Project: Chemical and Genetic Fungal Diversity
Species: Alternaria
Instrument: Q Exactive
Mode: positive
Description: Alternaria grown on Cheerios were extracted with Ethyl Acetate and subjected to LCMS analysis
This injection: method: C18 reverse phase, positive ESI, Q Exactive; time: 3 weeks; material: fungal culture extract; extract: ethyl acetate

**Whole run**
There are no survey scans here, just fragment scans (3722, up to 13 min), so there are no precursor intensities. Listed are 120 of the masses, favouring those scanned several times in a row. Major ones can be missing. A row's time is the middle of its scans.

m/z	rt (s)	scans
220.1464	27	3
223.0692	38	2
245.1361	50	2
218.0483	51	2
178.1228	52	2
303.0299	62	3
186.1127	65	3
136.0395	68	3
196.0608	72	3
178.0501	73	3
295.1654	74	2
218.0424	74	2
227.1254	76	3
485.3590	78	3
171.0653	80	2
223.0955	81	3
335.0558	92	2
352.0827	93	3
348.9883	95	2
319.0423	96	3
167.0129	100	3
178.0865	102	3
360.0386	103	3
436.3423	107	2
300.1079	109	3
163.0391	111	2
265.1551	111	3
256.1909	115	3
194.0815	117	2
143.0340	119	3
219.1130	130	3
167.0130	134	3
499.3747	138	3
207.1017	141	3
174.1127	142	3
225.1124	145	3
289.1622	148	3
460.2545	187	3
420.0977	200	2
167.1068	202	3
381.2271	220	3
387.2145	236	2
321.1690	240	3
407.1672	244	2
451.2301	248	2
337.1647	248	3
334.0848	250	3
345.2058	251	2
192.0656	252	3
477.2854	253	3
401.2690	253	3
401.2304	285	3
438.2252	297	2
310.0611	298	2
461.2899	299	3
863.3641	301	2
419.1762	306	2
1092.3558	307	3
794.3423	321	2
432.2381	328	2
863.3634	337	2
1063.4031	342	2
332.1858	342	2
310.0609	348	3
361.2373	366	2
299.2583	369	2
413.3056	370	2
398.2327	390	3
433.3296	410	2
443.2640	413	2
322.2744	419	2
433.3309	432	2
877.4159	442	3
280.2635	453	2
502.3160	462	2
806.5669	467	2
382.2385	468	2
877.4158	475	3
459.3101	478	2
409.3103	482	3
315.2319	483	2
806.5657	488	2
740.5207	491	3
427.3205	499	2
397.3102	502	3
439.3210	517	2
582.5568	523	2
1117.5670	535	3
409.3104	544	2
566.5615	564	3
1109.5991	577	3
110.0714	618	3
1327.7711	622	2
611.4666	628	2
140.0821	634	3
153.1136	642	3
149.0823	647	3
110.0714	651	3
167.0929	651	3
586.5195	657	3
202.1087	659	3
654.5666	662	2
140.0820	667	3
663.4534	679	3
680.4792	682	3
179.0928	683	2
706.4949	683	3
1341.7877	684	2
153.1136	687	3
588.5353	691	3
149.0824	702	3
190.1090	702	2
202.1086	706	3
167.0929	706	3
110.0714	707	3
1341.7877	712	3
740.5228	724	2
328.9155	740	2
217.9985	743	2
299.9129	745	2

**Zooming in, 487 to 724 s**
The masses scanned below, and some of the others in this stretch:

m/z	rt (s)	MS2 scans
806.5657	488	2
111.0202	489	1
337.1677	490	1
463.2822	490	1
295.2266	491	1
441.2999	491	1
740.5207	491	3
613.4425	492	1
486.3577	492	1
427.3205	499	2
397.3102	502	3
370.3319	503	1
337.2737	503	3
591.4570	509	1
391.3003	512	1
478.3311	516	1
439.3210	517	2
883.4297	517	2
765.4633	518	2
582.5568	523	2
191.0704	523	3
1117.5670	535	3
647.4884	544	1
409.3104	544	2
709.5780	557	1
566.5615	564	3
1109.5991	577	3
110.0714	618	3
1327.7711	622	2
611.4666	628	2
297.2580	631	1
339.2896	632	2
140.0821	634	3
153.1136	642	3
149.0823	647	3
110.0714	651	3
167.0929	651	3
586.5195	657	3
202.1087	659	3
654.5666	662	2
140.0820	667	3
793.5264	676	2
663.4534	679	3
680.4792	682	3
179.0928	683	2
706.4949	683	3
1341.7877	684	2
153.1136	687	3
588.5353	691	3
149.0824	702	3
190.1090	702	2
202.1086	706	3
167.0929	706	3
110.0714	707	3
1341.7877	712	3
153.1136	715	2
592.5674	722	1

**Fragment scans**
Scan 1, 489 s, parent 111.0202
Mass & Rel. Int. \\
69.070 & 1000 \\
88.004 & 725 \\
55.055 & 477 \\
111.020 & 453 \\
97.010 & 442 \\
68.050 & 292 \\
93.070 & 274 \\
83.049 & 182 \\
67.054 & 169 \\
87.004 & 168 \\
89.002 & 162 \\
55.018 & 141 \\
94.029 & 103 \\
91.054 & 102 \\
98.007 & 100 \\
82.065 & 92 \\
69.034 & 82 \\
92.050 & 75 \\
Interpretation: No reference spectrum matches. No formula scored well. Fragments with one fitting formula: 55.018 C3H3O+.

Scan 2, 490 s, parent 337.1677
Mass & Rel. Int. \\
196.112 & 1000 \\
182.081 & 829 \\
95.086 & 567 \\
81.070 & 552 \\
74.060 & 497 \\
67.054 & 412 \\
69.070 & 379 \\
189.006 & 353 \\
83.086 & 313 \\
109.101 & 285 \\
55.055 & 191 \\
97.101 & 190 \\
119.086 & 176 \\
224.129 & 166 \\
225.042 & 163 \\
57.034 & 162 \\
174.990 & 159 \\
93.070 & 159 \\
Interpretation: Probably not a sample metabolite as such: nickel adduct ion, NiC18H31O2+. A better scan would help confirm this. Confidence 0.93.

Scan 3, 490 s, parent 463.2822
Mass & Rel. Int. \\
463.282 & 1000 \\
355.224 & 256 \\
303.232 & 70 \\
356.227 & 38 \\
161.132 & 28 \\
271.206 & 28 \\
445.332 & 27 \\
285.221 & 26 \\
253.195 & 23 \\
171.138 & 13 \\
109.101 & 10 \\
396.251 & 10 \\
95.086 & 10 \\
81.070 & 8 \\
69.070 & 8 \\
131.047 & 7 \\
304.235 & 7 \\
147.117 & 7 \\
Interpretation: C28H40NaO4+; most likely C28H40O4 as [M+Na]+. No structure assigned. Confidence 0.81.
Structure candidates for C28H40O4 [M+Na]+, most likely first:
- 0.43 Jiangxienone, CC(C)C(C)C=CC(C)C1CCC2C(=CC(=O)OC3(C)CCC=CC3=O)C(=O)CCC21C
- 0.57 none of these
Annotated peaks:
- 109.101 C8H13+
- 161.132 C12H17+
- 171.138 C10H19O2+
- 253.195 C19H25+
- 271.206 C19H27O+
- 285.221 C20H29O+
- 303.232 C20H31O2+
- 355.224 C21H32NaO3+
- 463.282 C28H40NaO4+ (precursor)

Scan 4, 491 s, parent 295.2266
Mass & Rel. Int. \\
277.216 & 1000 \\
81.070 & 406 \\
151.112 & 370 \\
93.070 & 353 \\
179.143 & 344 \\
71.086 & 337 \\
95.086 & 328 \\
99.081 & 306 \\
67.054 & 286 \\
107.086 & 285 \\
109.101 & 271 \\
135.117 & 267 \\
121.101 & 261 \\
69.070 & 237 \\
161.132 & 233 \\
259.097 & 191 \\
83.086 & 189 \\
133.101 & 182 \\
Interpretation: A weak lead: FA 18:3;O, C18H30O3, [M+H]+. Confidence 0.55.
Annotated peaks:
- 67.054 C5H7+
- 69.070 C5H9+
- 71.086 C5H11+
- 81.070 C6H9+
- 83.086 C6H11+
- 93.070 C7H9+
- 95.086 C7H11+
- 99.081 C6H11O+
- 107.086 C8H11+
- 109.101 C8H13+
- 133.101 C10H13+
- 135.117 C10H15+
- 151.112 C10H15O+
- 161.132 C12H17+
- 179.143 C12H19O+
- 277.216 C18H29O2+ (loss of H2O)

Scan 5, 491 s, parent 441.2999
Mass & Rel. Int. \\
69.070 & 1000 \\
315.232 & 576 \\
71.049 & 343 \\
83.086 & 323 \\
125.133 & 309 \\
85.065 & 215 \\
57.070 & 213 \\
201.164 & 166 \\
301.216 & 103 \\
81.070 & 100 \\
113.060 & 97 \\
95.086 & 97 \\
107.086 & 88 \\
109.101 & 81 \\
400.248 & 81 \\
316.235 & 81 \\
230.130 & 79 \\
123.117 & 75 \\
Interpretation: Comes out with scan 3, and together they fit one molecule, C28H40O4, as [M+Na]+ there and [M+H]+ here. So this ion is probably C28H41O4+.
Structure candidates for C28H40O4 [M+H]+, most likely first:
- 0.16 Jiangxienone, CC(C)C(C)C=CC(C)C1CCC2C(=CC(=O)OC3(C)CCC=CC3=O)C(=O)CCC21C
- 0.84 none of these
Annotated peaks:
- 57.070 C4H9+
- 69.070 C5H9+
- 71.049 C4H7O+
- 81.070 C6H9+
- 83.086 C6H11+
- 85.065 C5H9O+
- 95.086 C7H11+
- 107.086 C8H11+
- 109.101 C8H13+
- 113.060 C6H9O2+
- 123.117 C9H15+
- 125.133 C9H17+
- 201.164 C15H21+
- 301.216 C20H29O2+
- 315.232 C21H31O2+

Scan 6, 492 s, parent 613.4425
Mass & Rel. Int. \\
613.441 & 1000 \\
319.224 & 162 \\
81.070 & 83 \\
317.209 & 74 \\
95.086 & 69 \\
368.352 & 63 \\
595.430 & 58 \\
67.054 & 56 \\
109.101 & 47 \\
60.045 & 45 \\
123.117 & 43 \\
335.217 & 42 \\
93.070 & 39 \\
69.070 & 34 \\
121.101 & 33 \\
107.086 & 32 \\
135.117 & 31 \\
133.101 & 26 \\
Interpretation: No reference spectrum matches. No formula scored well. Fragments with one fitting formula: 135.117 C10H15+, 133.101 C10H13+, 123.117 C9H15+, 109.101 C8H13+, 107.086 C8H11+, 95.086 C7H11+, 93.070 C7H9+, 81.070 C6H9+, 69.070 C5H9+, 67.054 C5H7+, 60.045 C2H6NO+.

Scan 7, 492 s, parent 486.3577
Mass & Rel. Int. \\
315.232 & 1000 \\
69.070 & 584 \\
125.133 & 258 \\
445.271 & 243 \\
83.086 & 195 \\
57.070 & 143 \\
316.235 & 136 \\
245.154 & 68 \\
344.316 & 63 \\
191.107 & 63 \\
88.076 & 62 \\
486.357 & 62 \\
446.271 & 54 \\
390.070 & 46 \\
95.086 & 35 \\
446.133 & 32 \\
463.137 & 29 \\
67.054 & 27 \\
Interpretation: Ion formula probably C30H48NO4+. Confidence 0.81.
Annotated peaks:
- 57.070 C4H9+
- 69.070 C5H9+
- 83.086 C6H11+
- 125.133 C9H17+
- 191.107 C12H15O2+
- 245.154 C16H21O2+
- 315.232 C21H31O2+
- 344.316 C20H42NO3+
- 486.357 C30H48NO4+ (precursor)

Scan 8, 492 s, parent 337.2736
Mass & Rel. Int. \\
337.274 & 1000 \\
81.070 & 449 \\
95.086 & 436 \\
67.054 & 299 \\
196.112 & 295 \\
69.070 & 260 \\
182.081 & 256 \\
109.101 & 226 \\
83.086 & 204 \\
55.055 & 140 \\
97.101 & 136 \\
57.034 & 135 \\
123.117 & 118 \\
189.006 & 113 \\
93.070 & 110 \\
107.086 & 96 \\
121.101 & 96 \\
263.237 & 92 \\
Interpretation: Probably MG 18:2, C21H38O4, as [M+H-H2O]+. Confidence 0.79.
Annotated peaks:
- 55.055 C4H7+
- 57.034 C3H5O+
- 67.054 C5H7+
- 69.070 C5H9+
- 81.070 C6H9+
- 83.086 C6H11+
- 93.070 C7H9+
- 95.086 C7H11+
- 97.101 C7H13+
- 107.086 C8H11+
- 109.101 C8H13+
- 123.117 C9H15+
- 263.237 C18H31O+ (loss of C3H6O2)
- 337.274 C21H37O3+ (precursor)

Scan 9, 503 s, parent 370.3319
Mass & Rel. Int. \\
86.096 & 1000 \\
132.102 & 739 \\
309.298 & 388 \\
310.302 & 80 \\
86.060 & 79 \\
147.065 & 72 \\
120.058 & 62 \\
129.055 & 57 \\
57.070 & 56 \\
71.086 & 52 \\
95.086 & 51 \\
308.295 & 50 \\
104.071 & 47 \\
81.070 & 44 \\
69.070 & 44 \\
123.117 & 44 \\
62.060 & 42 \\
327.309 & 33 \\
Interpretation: C22H44NO3+; most likely C22H43NO3 as [M+H]+. No structure assigned. Confidence 0.94. Class: Carboxylic acids and derivatives.
Annotated peaks:
- 57.070 C4H9+
- 62.060 C2H8NO+
- 69.070 C5H9+
- 71.086 C5H11+
- 81.070 C6H9+
- 86.060 C4H8NO+
- 86.096 C5H12N+
- 95.086 C7H11+
- 104.071 C4H10NO2+
- 123.117 C9H15+
- 129.055 C6H9O3+
- 132.102 C6H14NO2+
- 308.295 C20H38NO+ (loss of C2H6O2)

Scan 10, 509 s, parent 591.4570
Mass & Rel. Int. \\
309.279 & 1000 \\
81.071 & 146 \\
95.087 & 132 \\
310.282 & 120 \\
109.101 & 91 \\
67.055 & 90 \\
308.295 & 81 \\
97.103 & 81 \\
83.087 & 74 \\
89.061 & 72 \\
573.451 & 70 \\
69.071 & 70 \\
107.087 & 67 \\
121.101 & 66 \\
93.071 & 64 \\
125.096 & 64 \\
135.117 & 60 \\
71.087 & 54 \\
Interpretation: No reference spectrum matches. No formula scored well. Fragments with one fitting formula: 135.117 C10H15+, 125.096 C8H13O+, 109.101 C8H13+.

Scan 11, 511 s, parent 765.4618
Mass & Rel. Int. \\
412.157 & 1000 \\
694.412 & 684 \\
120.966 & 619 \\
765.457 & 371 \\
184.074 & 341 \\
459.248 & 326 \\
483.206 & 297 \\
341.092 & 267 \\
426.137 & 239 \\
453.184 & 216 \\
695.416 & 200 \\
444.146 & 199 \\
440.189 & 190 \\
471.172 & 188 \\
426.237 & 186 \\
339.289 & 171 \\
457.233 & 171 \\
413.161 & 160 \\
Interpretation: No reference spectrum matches. No formula scored well.

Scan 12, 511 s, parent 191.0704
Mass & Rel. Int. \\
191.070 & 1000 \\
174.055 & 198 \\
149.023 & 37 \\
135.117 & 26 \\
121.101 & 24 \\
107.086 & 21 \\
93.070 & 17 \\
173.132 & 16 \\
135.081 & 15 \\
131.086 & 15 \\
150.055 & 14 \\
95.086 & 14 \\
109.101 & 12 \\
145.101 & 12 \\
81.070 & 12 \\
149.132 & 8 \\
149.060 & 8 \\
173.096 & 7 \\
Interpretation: Probably not a sample metabolite as such: calcium adduct ion, CaC5H15N2O3+. Confidence 0.57.

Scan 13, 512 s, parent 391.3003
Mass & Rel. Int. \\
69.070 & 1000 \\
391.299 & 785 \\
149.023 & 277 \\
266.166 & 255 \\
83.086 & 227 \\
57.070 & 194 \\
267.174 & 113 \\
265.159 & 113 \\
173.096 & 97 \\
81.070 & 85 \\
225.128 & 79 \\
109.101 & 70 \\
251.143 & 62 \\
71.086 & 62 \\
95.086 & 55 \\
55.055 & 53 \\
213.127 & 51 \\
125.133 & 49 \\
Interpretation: Ion formula probably C28H39O+. This ion alone may not settle the call. Confidence 0.62.
Annotated peaks:
- 55.055 C4H7+
- 57.070 C4H9+
- 69.070 C5H9+
- 71.086 C5H11+
- 81.070 C6H9+
- 83.086 C6H11+
- 95.086 C7H11+
- 109.101 C8H13+
- 125.133 C9H17+
- 173.096 C12H13O+
- 213.127 C15H17O+
- 225.128 C16H17O+
- 251.143 C18H19O+
- 265.159 C19H21O+
- 266.166 C19H22O+•
- 267.174 C19H23O+
- 391.299 C28H39O+ (precursor)

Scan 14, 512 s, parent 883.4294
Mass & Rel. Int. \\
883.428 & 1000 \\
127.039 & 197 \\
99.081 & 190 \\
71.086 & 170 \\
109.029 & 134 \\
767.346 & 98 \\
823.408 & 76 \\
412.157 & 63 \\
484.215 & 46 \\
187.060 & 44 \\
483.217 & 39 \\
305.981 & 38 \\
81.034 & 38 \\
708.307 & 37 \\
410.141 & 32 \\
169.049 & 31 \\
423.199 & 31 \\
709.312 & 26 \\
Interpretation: C42H68NaO18+; most likely C42H68O18 as [M+Na]+. No structure assigned. Confidence 0.92.
Annotated peaks:
- 71.086 C5H11+
- 81.034 C5H5O+
- 99.081 C6H11O+
- 109.029 C6H5O2+
- 127.039 C6H7O3+
- 169.049 C8H9O4+
- 187.060 C8H11O5+
- 423.199 C20H32NaO8+
- 483.217 C31H31O5+
- 767.346 C36H56NaO16+
- 823.408 C40H64NaO16+ (loss of C2H4O2)
- 883.428 C42H68NaO18+ (precursor)

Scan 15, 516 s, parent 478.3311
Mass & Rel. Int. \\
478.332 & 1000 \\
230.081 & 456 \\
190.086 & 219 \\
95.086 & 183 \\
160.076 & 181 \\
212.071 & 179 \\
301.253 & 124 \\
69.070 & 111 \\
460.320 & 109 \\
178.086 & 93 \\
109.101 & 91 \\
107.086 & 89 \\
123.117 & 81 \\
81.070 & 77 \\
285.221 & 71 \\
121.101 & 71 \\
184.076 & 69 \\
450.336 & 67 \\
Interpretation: Formula only (level 4): ion C31H44NO3+; adduct uncertain.
Annotated peaks:
- 69.070 C5H9+
- 81.070 C6H9+
- 95.086 C7H11+
- 107.086 C8H11+
- 109.101 C8H13+
- 123.117 C9H15+
- 160.076 C10H10NO+
- 178.086 C10H12NO2+
- 184.076 C12H10NO+
- 190.086 C11H12NO2+
- 212.071 C13H10NO2+
- 230.081 C13H12NO3+
- 285.221 C20H29O+
- 301.253 C21H33O+
- 450.336 C30H44NO2+ (loss of CO)
- 460.320 C31H42NO2+ (loss of H2O)
- 478.332 C31H44NO3+ (precursor)

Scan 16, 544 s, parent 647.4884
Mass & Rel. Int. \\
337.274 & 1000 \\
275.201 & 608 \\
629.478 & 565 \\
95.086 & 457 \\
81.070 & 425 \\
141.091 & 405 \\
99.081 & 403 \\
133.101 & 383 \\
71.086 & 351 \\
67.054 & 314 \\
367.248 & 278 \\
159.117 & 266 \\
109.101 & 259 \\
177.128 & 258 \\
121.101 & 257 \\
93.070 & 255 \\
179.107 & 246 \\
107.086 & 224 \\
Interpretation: Formula only (level 4): C39H66O7, [M+H]+.
Annotated peaks:
- 67.054 C5H7+
- 71.086 C5H11+
- 81.070 C6H9+
- 93.070 C7H9+
- 95.086 C7H11+
- 99.081 C6H11O+
- 107.086 C8H11+
- 109.101 C8H13+
- 133.101 C10H13+
- 141.091 C8H13O2+
- 159.117 C12H15+
- 177.128 C12H17O+
- 179.107 C11H15O2+
- 275.201 C18H27O2+
- 337.274 C21H37O3+
- 367.248 C21H35O5+
- 629.478 C39H65O6+ (loss of H2O)

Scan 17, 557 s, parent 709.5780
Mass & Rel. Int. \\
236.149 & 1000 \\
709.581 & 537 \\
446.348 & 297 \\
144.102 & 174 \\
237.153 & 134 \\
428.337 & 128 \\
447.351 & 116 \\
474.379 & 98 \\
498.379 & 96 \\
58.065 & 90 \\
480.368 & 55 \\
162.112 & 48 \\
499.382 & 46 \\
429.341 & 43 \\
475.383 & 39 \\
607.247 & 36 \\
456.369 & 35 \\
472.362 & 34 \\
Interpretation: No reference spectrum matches. No formula scored well. Fragments with one fitting formula: 144.102 C7H14NO2+, 58.065 C3H8N+.

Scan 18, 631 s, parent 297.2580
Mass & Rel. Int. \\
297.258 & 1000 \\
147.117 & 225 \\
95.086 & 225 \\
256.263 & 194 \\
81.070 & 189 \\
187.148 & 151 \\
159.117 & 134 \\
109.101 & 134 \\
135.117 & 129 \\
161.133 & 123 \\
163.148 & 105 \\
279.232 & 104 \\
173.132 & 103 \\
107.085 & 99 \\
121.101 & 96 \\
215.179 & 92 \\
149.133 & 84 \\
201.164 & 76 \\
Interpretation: The ion is C22H33+. Confidence 0.92.
Annotated peaks:
- 81.070 C6H9+
- 95.086 C7H11+
- 107.085 C8H11+
- 109.101 C8H13+
- 135.117 C10H15+
- 147.117 C11H15+
- 149.133 C11H17+
- 159.117 C12H15+
- 161.133 C12H17+
- 163.148 C12H19+
- 173.132 C13H17+
- 187.148 C14H19+
- 201.164 C15H21+ (loss of C7H12)
- 215.179 C16H23+ (loss of C6H10)
- 297.258 C22H33+ (precursor)

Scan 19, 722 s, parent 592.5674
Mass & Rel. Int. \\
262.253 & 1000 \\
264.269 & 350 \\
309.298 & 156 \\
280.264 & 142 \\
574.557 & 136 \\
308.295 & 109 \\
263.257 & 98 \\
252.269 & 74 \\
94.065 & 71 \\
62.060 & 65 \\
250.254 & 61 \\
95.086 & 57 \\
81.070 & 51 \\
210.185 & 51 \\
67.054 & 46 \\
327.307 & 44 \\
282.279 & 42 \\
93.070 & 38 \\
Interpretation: Level 3: Cer 38:2;O2 | C38H73NO3 | [M+H]+.
Annotated peaks:
- 62.060 C2H8NO+
- 67.054 C5H7+
- 81.070 C6H9+
- 94.065 C6H8N+
- 95.086 C7H11+
- 210.185 C13H24NO+
- 250.254 C17H32N+
- 252.269 C17H34N+
- 262.253 C18H32N+
- 264.269 C18H34N+
- 280.264 C18H34NO+
- 282.279 C18H36NO+
- 308.295 C20H38NO+
- 574.557 C38H72NO2+ (loss of H2O)

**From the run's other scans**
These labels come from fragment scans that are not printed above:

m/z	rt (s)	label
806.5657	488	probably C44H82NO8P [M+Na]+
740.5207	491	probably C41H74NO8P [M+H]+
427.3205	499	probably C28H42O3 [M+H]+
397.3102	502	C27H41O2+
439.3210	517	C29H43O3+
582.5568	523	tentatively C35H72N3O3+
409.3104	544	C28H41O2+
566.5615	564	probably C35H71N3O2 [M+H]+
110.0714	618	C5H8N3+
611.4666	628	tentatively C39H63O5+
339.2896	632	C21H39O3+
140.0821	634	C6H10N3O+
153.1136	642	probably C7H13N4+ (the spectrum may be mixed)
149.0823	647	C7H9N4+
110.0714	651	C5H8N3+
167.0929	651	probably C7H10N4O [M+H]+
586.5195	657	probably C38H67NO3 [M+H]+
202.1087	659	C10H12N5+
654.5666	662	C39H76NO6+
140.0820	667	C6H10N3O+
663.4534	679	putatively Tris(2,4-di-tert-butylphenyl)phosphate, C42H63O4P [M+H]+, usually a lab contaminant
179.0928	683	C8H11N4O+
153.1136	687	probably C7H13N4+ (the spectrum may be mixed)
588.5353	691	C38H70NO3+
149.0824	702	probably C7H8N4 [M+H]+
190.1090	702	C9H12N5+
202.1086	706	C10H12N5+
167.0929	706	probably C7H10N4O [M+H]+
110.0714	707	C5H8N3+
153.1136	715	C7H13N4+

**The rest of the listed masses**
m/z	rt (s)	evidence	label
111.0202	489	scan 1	unlabelled
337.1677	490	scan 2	probably a nickel adduct ion
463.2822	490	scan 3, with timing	probably [M+Na]+ of the molecule that gives 441.2999 (C28H40O4)
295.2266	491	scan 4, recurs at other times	tentatively FA 18:3;O, C18H30O3 [M+H]+ (perhaps background, or a peak's tail)
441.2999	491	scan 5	probably C28H40O4 [M+H]+
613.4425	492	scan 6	unlabelled
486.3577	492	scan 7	tentatively C30H48NO4+
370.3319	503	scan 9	probably C22H43NO3 [M+H]+
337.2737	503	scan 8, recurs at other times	likely MG 18:2, C21H38O4 [M+H-H2O]+ (perhaps background, or a peak's tail)
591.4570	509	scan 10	unlabelled
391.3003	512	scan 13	tentatively C28H39O+
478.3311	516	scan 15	C31H44NO3+
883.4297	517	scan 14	probably C42H68O18 [M+Na]+
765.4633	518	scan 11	unlabelled
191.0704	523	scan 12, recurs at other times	probably a calcium adduct ion (perhaps background, or a peak's tail)
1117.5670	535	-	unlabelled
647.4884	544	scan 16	probably C39H66O7 [M+H]+
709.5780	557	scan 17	unlabelled
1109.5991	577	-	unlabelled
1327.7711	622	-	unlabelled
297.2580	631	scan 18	C22H33+
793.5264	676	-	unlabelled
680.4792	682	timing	probably [M+NH4]+ of the molecule that gives 663.4534 (putatively Tris(2,4-di-tert-butylphenyl)phosphate), usually a lab contaminant
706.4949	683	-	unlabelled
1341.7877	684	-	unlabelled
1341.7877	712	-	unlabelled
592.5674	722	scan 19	Cer 38:2;O2, C38H73NO3 [M+H]+

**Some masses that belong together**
- At 491 s, 2 masses probably come from one molecule, C28H40O4: 441.2999 [M+H]+ and 463.2822 [M+Na]+.
- At 679 s, 2 masses probably come from one molecule, putatively Tris(2,4-di-tert-butylphenyl)phosphate (C42H63O4P), usually a lab contaminant: 663.4534 [M+H]+ and 680.4792 [M+NH4]+.